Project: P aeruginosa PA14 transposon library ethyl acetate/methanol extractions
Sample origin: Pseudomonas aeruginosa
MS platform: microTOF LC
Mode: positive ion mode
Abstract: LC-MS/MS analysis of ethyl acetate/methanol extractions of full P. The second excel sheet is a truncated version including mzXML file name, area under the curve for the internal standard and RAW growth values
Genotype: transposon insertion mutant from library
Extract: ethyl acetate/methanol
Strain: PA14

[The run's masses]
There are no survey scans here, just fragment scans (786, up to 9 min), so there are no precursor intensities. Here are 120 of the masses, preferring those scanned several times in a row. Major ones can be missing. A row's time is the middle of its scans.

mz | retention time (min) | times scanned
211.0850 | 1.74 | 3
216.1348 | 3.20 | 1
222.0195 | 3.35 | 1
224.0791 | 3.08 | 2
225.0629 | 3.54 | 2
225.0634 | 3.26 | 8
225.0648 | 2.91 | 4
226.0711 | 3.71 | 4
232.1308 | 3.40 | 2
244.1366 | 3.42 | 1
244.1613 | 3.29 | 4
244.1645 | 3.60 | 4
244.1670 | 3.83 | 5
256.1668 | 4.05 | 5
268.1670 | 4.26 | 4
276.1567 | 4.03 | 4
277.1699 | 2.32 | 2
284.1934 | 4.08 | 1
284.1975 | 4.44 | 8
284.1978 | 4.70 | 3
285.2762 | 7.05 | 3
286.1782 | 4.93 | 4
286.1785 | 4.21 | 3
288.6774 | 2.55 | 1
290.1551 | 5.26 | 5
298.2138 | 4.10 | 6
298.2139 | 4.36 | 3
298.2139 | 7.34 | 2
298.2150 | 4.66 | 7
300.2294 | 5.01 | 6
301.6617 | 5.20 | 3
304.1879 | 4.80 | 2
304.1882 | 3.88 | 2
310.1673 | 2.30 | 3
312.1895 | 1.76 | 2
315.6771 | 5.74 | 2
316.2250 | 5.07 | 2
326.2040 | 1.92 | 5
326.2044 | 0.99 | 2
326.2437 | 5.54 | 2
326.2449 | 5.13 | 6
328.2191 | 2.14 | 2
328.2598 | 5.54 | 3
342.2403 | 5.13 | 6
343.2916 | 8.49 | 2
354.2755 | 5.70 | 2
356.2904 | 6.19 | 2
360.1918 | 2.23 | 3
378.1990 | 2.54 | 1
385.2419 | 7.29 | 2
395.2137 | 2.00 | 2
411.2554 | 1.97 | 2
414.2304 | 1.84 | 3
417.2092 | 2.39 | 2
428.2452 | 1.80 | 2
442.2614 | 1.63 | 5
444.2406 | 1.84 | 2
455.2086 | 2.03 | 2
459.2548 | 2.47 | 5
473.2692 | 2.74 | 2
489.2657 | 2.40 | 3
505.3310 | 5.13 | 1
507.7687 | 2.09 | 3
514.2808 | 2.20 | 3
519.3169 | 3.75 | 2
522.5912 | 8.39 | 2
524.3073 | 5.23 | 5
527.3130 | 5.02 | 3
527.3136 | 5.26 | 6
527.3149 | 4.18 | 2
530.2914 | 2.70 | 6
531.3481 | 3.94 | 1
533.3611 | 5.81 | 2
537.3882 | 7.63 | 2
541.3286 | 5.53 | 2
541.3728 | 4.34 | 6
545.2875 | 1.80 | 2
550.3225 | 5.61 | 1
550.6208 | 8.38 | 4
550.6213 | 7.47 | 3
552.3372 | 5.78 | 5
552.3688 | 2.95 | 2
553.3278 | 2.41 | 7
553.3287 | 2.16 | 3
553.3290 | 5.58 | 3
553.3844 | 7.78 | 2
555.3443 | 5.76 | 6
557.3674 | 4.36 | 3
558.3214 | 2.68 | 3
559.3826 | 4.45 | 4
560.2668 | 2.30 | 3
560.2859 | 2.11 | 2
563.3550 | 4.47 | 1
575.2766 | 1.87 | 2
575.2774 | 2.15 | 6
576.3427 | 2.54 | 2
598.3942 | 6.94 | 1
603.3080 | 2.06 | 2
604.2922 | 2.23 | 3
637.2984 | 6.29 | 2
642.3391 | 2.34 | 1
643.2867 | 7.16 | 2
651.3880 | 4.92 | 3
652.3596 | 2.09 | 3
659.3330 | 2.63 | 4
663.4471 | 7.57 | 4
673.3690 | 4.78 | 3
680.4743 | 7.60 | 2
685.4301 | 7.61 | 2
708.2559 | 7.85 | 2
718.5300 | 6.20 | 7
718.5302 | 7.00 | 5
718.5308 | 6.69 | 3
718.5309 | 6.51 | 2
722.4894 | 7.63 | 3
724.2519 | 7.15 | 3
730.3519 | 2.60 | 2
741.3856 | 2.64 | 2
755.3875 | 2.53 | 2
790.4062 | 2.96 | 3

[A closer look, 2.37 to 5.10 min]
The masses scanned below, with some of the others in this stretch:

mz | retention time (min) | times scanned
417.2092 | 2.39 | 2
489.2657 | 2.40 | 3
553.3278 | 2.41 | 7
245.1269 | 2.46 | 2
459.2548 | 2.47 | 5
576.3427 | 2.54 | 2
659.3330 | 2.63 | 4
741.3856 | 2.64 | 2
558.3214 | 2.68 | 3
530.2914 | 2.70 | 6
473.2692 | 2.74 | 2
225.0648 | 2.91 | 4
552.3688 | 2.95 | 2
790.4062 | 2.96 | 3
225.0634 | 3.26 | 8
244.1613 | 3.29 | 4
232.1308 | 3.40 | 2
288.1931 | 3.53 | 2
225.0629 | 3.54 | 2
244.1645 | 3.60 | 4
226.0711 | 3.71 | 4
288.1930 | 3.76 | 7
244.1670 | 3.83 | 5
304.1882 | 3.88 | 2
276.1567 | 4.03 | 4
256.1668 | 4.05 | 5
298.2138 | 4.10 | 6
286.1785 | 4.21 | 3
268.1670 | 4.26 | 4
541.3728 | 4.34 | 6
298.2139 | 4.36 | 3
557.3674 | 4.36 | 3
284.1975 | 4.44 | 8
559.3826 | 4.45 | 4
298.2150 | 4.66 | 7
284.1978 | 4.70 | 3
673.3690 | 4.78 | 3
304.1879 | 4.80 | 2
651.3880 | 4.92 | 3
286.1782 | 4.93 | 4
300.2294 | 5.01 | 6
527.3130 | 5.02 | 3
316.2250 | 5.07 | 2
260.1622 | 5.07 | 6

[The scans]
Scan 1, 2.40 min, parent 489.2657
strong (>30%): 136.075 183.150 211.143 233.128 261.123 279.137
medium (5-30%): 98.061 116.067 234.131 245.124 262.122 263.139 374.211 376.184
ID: [M+H]+ of C25H36N4O6; a weak lead is CC(C)CC(N)C(=O)N1CCCC1C(=O)NC(Cc1ccc(O)cc1)C(=O)N1CCCC1C(=O)O or something close to it.
Fragment ions:
- 98.061 = C5H8NO+
- 136.075 = C8H10NO+
- 183.150 = C10H19N2O+
- 211.143 = C11H19N2O2+
- 233.128 = C13H17N2O2+
- 245.124 = C9H17N4O4+
- 261.123 = C14H17N2O3+
- 262.122 = C18H16NO+
- 263.139 = C14H19N2O3+
- 376.184 = C19H26N3O5+
Structure candidates for C25H36N4O6 [M+H]+, most likely first:
- CC(C)CC(N)C(=O)N1CCCC1C(=O)NC(Cc1ccc(O)cc1)C(=O)N1CCCC1C(=O)O 34%
- CCC(C)C(N)C(=O)N1CCCC1C(=O)NC(Cc1ccc(O)cc1)C(=O)N1CCCC1C(=O)O (in silico) 6%
- none of these 60%

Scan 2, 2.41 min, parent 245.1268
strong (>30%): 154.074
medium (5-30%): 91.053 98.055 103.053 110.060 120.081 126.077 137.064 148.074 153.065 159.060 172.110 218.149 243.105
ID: Likely cyclo(L-Phe-D-Pro), O=C1NC(Cc2ccccc2)C(=O)N2CCCC12 or a close isomer (C14H16N2O2, [M+H]+).
Fragment ions:
- 91.053 = C7H7+
- 103.053 = C8H7+
- 110.060 = C6H8NO+
- 120.081 = C8H10N+
- 148.074 = C9H10NO+ (loss of C5H7NO)
- 153.065 = C7H9N2O2+ (loss of C7H8)

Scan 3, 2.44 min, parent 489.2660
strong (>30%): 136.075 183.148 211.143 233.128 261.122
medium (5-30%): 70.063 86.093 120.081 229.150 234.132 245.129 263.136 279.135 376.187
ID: [M+H]+ of C25H36N4O6; a weak lead is CC(C)CC(N)C(=O)N1CCCC1C(=O)NC(Cc1ccc(O)cc1)C(=O)N1CCCC1C(=O)O or something close to it.
Fragment ions:
- 70.063 = C4H8N+
- 120.081 = C8H10N+
- 136.075 = C8H10NO+
- 183.148 = C10H19N2O+
- 211.143 = C11H19N2O2+
- 233.128 = C13H17N2O2+
- 245.129 = C14H17N2O2+
Structure candidates for C25H36N4O6 [M+H]+, most likely first:
- CC(C)CC(N)C(=O)N1CCCC1C(=O)NC(Cc1ccc(O)cc1)C(=O)N1CCCC1C(=O)O 31%
- CCC(C)C(N)C(=O)N1CCCC1C(=O)NC(Cc1ccc(O)cc1)C(=O)N1CCCC1C(=O)O (in silico) 7%
- none of these 62%

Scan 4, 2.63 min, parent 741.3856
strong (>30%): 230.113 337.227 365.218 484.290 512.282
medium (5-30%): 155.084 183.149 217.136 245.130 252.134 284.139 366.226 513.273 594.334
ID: [M+H]+ of C36H52N8O9; a weak lead is CCC(C)C(NC(=O)C1CCCN1C(=O)CNC(=O)C1CCCN1C(=O)C(N)Cc1ccccc1)C(=O)N1CCCC1C(=O)NC(CC(N)=O)C(=O)O or something close to it.
Fragment ions:
- 155.084 = C12H11+
- 183.149 = C10H19N2O+
- 217.136 = C13H17N2O+
- 252.134 = C12H18N3O3+

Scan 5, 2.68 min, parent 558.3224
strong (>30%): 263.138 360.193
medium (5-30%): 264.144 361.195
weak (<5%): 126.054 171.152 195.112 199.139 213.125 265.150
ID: Likely CC(C)C(N)C(=O)NC(C(=O)N1CCCC1C(=O)N1CCCC1C(=O)NC(Cc1ccccc1)C(=O)O)C(C)C or a close isomer (C29H43N5O6, [M+H]+).
Fragment ions:
- 263.138 = C14H19N2O3+
- 360.193 = C19H26N3O4+

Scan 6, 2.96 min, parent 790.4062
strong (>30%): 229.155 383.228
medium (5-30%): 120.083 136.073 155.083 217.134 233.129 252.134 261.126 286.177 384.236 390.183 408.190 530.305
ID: Likely CCC(C)C(NC(=O)C1CCCN1C(=O)CNC(=O)C1CCCN1C(=O)C(Cc1ccccc1)NC(=O)C1CCCN1C(=O)C(N)Cc1ccc(O)cc1)C(=O)O or a close isomer (C41H55N7O9, [M+H]+).
Fragment ions:
- 155.083 = C7H11N2O2+
- 217.134 = C13H17N2O+
- 229.155 = C11H21N2O3+
- 233.129 = C13H17N2O2+
- 252.134 = C12H18N3O3+

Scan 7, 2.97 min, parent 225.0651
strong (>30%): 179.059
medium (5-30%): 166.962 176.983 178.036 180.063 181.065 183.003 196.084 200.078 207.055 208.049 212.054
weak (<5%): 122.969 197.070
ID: Likely phenazine-1-carboxylic acid, O=C(O)c1cccc2nc3ccccc3nc12 or a close isomer (C13H8N2O2, [M+H]+). This scan alone may not settle the call.
Fragment ions:
- 179.059 = C12H7N2+ (loss of CH2O2)
- 197.070 = C12H9N2O+ (loss of CO)
- 207.055 = C13H7N2O+ (loss of H2O)
Structure candidates for C13H8N2O2 [M+H]+, most likely first:
- phenazine-1-carboxylic acid, O=C(O)c1cccc2nc3ccccc3nc12 39%
- none of these 61%

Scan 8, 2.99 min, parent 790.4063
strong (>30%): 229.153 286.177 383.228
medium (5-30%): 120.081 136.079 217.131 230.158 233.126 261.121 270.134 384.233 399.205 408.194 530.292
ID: Likely CCC(C)C(NC(=O)C1CCCN1C(=O)CNC(=O)C1CCCN1C(=O)C(Cc1ccccc1)NC(=O)C1CCCN1C(=O)C(N)Cc1ccc(O)cc1)C(=O)O or a close isomer (C41H55N7O9, [M+H]+).
Fragment ions:
- 120.081 = C8H10N+
- 229.153 = C11H21N2O3+

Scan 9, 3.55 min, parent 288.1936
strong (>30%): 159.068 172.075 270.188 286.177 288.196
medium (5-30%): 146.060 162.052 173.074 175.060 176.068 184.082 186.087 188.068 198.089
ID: Ion formula probably C18H26NO2+.

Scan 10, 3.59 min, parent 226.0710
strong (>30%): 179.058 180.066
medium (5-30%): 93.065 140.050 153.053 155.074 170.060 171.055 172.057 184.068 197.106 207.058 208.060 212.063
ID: Likely phenazine-1-carboxylic acid, O=C(O)c1cccc2nc3ccccc3nc12 (C13H8N2O2, [M+H]+). What was isolated is the M+1 isotope of that ion.

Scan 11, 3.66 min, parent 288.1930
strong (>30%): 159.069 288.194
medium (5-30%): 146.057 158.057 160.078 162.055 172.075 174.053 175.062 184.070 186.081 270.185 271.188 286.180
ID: Ion formula probably C18H26NO2+.

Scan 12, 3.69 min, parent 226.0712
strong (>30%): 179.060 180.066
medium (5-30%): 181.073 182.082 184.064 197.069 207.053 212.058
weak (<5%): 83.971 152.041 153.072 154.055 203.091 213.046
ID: Likely phenazine-1-carboxylic acid, O=C(O)c1cccc2nc3ccccc3nc12 (C13H8N2O2, [M+H]+). What was isolated is the M+1 isotope of that ion.

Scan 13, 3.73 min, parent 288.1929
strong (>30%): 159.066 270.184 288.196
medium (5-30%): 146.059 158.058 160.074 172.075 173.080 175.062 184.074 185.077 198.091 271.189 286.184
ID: Ion formula probably C18H26NO2+.
Fragment ions:
- 146.059 = C9H8NO+
- 160.074 = C10H10NO+
- 172.075 = C11H10NO+
- 270.184 = C18H24NO+ (loss of H2O)
- 288.196 = C18H26NO2+ (precursor)

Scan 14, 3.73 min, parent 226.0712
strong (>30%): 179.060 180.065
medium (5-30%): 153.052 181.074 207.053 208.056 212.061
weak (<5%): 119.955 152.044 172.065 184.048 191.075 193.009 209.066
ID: Ion formula probably C13H9N2O2+. What was isolated is the M+1 isotope of that ion.

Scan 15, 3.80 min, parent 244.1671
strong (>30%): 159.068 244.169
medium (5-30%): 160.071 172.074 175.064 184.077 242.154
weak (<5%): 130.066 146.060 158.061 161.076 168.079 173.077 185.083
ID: Likely HHQ, CCCCCCCc1cc(=O)c2ccccc2[nH]1 (C16H21NO, [M+H]+).
Fragment ions:
- 130.066 = C9H8N+
- 146.060 = C9H8NO+ (loss of C7H14)
- 158.061 = C10H8NO+ (loss of C6H14)
- 172.074 = C11H10NO+ (loss of C5H12)
- 244.169 = C16H22NO+ (precursor)
Structure candidates for C16H21NO [M+H]+, most likely first:
- HHQ, CCCCCCCc1cc(=O)c2ccccc2[nH]1 86%
- none of these 14%

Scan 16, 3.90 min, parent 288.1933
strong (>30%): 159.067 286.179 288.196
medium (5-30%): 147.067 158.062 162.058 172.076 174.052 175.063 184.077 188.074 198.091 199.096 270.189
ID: The ion is C18H26NO2+.

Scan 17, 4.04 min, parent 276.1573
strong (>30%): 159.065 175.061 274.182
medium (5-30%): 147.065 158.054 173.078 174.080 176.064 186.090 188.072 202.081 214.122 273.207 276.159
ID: The ion is C16H22NO3+.

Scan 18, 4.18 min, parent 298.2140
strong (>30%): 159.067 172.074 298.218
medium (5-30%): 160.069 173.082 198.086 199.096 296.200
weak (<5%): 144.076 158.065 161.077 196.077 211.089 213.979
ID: C20H28NO+; most likely C20H27NO as [M+H]+. No structure assigned. Class: Quinolines and derivatives.
Fragment ions:
- 172.074 = C11H10NO+
- 298.218 = C20H28NO+ (precursor)
Structure candidates for C20H27NO [M+H]+, most likely first:
- 2-undec-3-enyl-1H-quinolin-4-one, CCCCCCCC=CCCc1cc(=O)c2ccccc2[nH]1 5%
- 3-ethyl-2-non-1-enyl-1H-quinolin-4-one, CCCCCCCC=Cc1[nH]c2ccccc2c(=O)c1CC 4%
- 2-[(Z)-undec-4-enyl]-1H-quinolin-4-one, CCCCCCC=CCCCc1cc(=O)c2ccccc2[nH]1 4%
- none of these 87%

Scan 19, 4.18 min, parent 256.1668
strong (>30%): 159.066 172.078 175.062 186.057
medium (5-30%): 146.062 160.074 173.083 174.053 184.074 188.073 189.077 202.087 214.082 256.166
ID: The ion is C17H22NO+. Much of the strong signal is not assigned to this ion.

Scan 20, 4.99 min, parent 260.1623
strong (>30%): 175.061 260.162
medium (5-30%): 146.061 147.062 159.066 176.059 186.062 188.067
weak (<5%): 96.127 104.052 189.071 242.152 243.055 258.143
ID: C16H22NO2+; most likely C16H21NO2 as [M+H]+. No structure assigned.
Fragment ions:
- 146.061 = C9H8NO+
- 242.152 = C16H20NO+ (loss of H2O)
- 260.162 = C16H22NO2+ (precursor)
Structure candidates for C16H21NO2 [M+H]+, most likely first:
- 2-heptyl-3-hydroxy-4(1H)-Quinolone, CCCCCCCc1nc2ccccc2c(O)c1O 34%
- none of these 66%

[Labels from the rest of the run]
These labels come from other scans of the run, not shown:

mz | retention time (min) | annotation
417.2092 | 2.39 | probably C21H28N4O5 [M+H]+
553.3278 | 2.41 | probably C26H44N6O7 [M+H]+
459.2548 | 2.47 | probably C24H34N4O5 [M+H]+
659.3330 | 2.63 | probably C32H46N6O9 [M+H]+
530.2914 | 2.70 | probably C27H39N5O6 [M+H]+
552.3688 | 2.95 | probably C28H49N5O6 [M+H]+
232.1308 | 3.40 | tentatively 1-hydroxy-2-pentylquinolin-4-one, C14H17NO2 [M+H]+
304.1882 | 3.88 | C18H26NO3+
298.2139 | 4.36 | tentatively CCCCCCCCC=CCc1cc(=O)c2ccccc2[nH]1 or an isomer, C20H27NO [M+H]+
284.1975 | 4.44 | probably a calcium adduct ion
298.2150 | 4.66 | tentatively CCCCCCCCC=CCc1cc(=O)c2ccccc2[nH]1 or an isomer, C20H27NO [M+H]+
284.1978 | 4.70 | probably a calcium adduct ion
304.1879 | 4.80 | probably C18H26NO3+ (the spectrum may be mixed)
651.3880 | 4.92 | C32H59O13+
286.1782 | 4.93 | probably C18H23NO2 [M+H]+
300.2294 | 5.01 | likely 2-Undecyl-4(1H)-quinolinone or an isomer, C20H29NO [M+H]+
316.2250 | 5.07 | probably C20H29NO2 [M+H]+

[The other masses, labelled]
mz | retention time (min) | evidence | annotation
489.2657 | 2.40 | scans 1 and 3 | tentatively CC(C)CC(N)C(=O)N1CCCC1C(=O)NC(Cc1ccc(O)cc1)C(=O)N1CCCC1C(=O)O or an isomer, C25H36N4O6 [M+H]+
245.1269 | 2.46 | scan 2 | likely cyclo(L-Phe-D-Pro) or an isomer, C14H16N2O2 [M+H]+
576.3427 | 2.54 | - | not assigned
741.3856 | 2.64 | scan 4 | tentatively CCC(C)C(NC(=O)C1CCCN1C(=O)CNC(=O)C1CCCN1C(=O)C(N)Cc1ccccc1)C(=O)N1CCCC1C(=O)NC(CC(N)=O)C(=O)O or an isomer, C36H52N8O9 [M+H]+
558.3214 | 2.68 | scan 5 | likely CC(C)C(N)C(=O)NC(C(=O)N1CCCC1C(=O)N1CCCC1C(=O)NC(Cc1ccccc1)C(=O)O)C(C)C or an isomer, C29H43N5O6 [M+H]+
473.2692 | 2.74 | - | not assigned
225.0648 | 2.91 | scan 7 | likely phenazine-1-carboxylic acid or an isomer, C13H8N2O2 [M+H]+
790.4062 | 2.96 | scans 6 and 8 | likely CCC(C)C(NC(=O)C1CCCN1C(=O)CNC(=O)C1CCCN1C(=O)C(Cc1ccccc1)NC(=O)C1CCCN1C(=O)C(N)Cc1ccc(O)cc1)C(=O)O or an isomer, C41H55N7O9 [M+H]+
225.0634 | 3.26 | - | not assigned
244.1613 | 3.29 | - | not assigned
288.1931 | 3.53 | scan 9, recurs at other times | tentatively C18H26NO2+ (perhaps background, or a peak's tail)
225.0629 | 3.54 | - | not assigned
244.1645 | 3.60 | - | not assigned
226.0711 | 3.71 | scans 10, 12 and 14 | perhaps an isotope peak of C13H9N2O2+
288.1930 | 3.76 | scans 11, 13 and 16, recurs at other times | tentatively C18H26NO2+ (perhaps background, or a peak's tail)
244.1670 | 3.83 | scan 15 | likely HHQ, C16H21NO [M+H]+
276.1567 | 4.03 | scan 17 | probably C16H22NO3+
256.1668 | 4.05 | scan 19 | probably C17H22NO+ (the spectrum may be mixed)
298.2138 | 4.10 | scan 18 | probably C20H27NO [M+H]+
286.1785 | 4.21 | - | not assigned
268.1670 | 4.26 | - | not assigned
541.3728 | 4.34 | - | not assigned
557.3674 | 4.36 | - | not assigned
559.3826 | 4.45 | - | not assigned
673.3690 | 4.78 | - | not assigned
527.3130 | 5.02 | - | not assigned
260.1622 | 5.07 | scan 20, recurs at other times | probably C16H21NO2 [M+H]+ (perhaps background, or a peak's tail)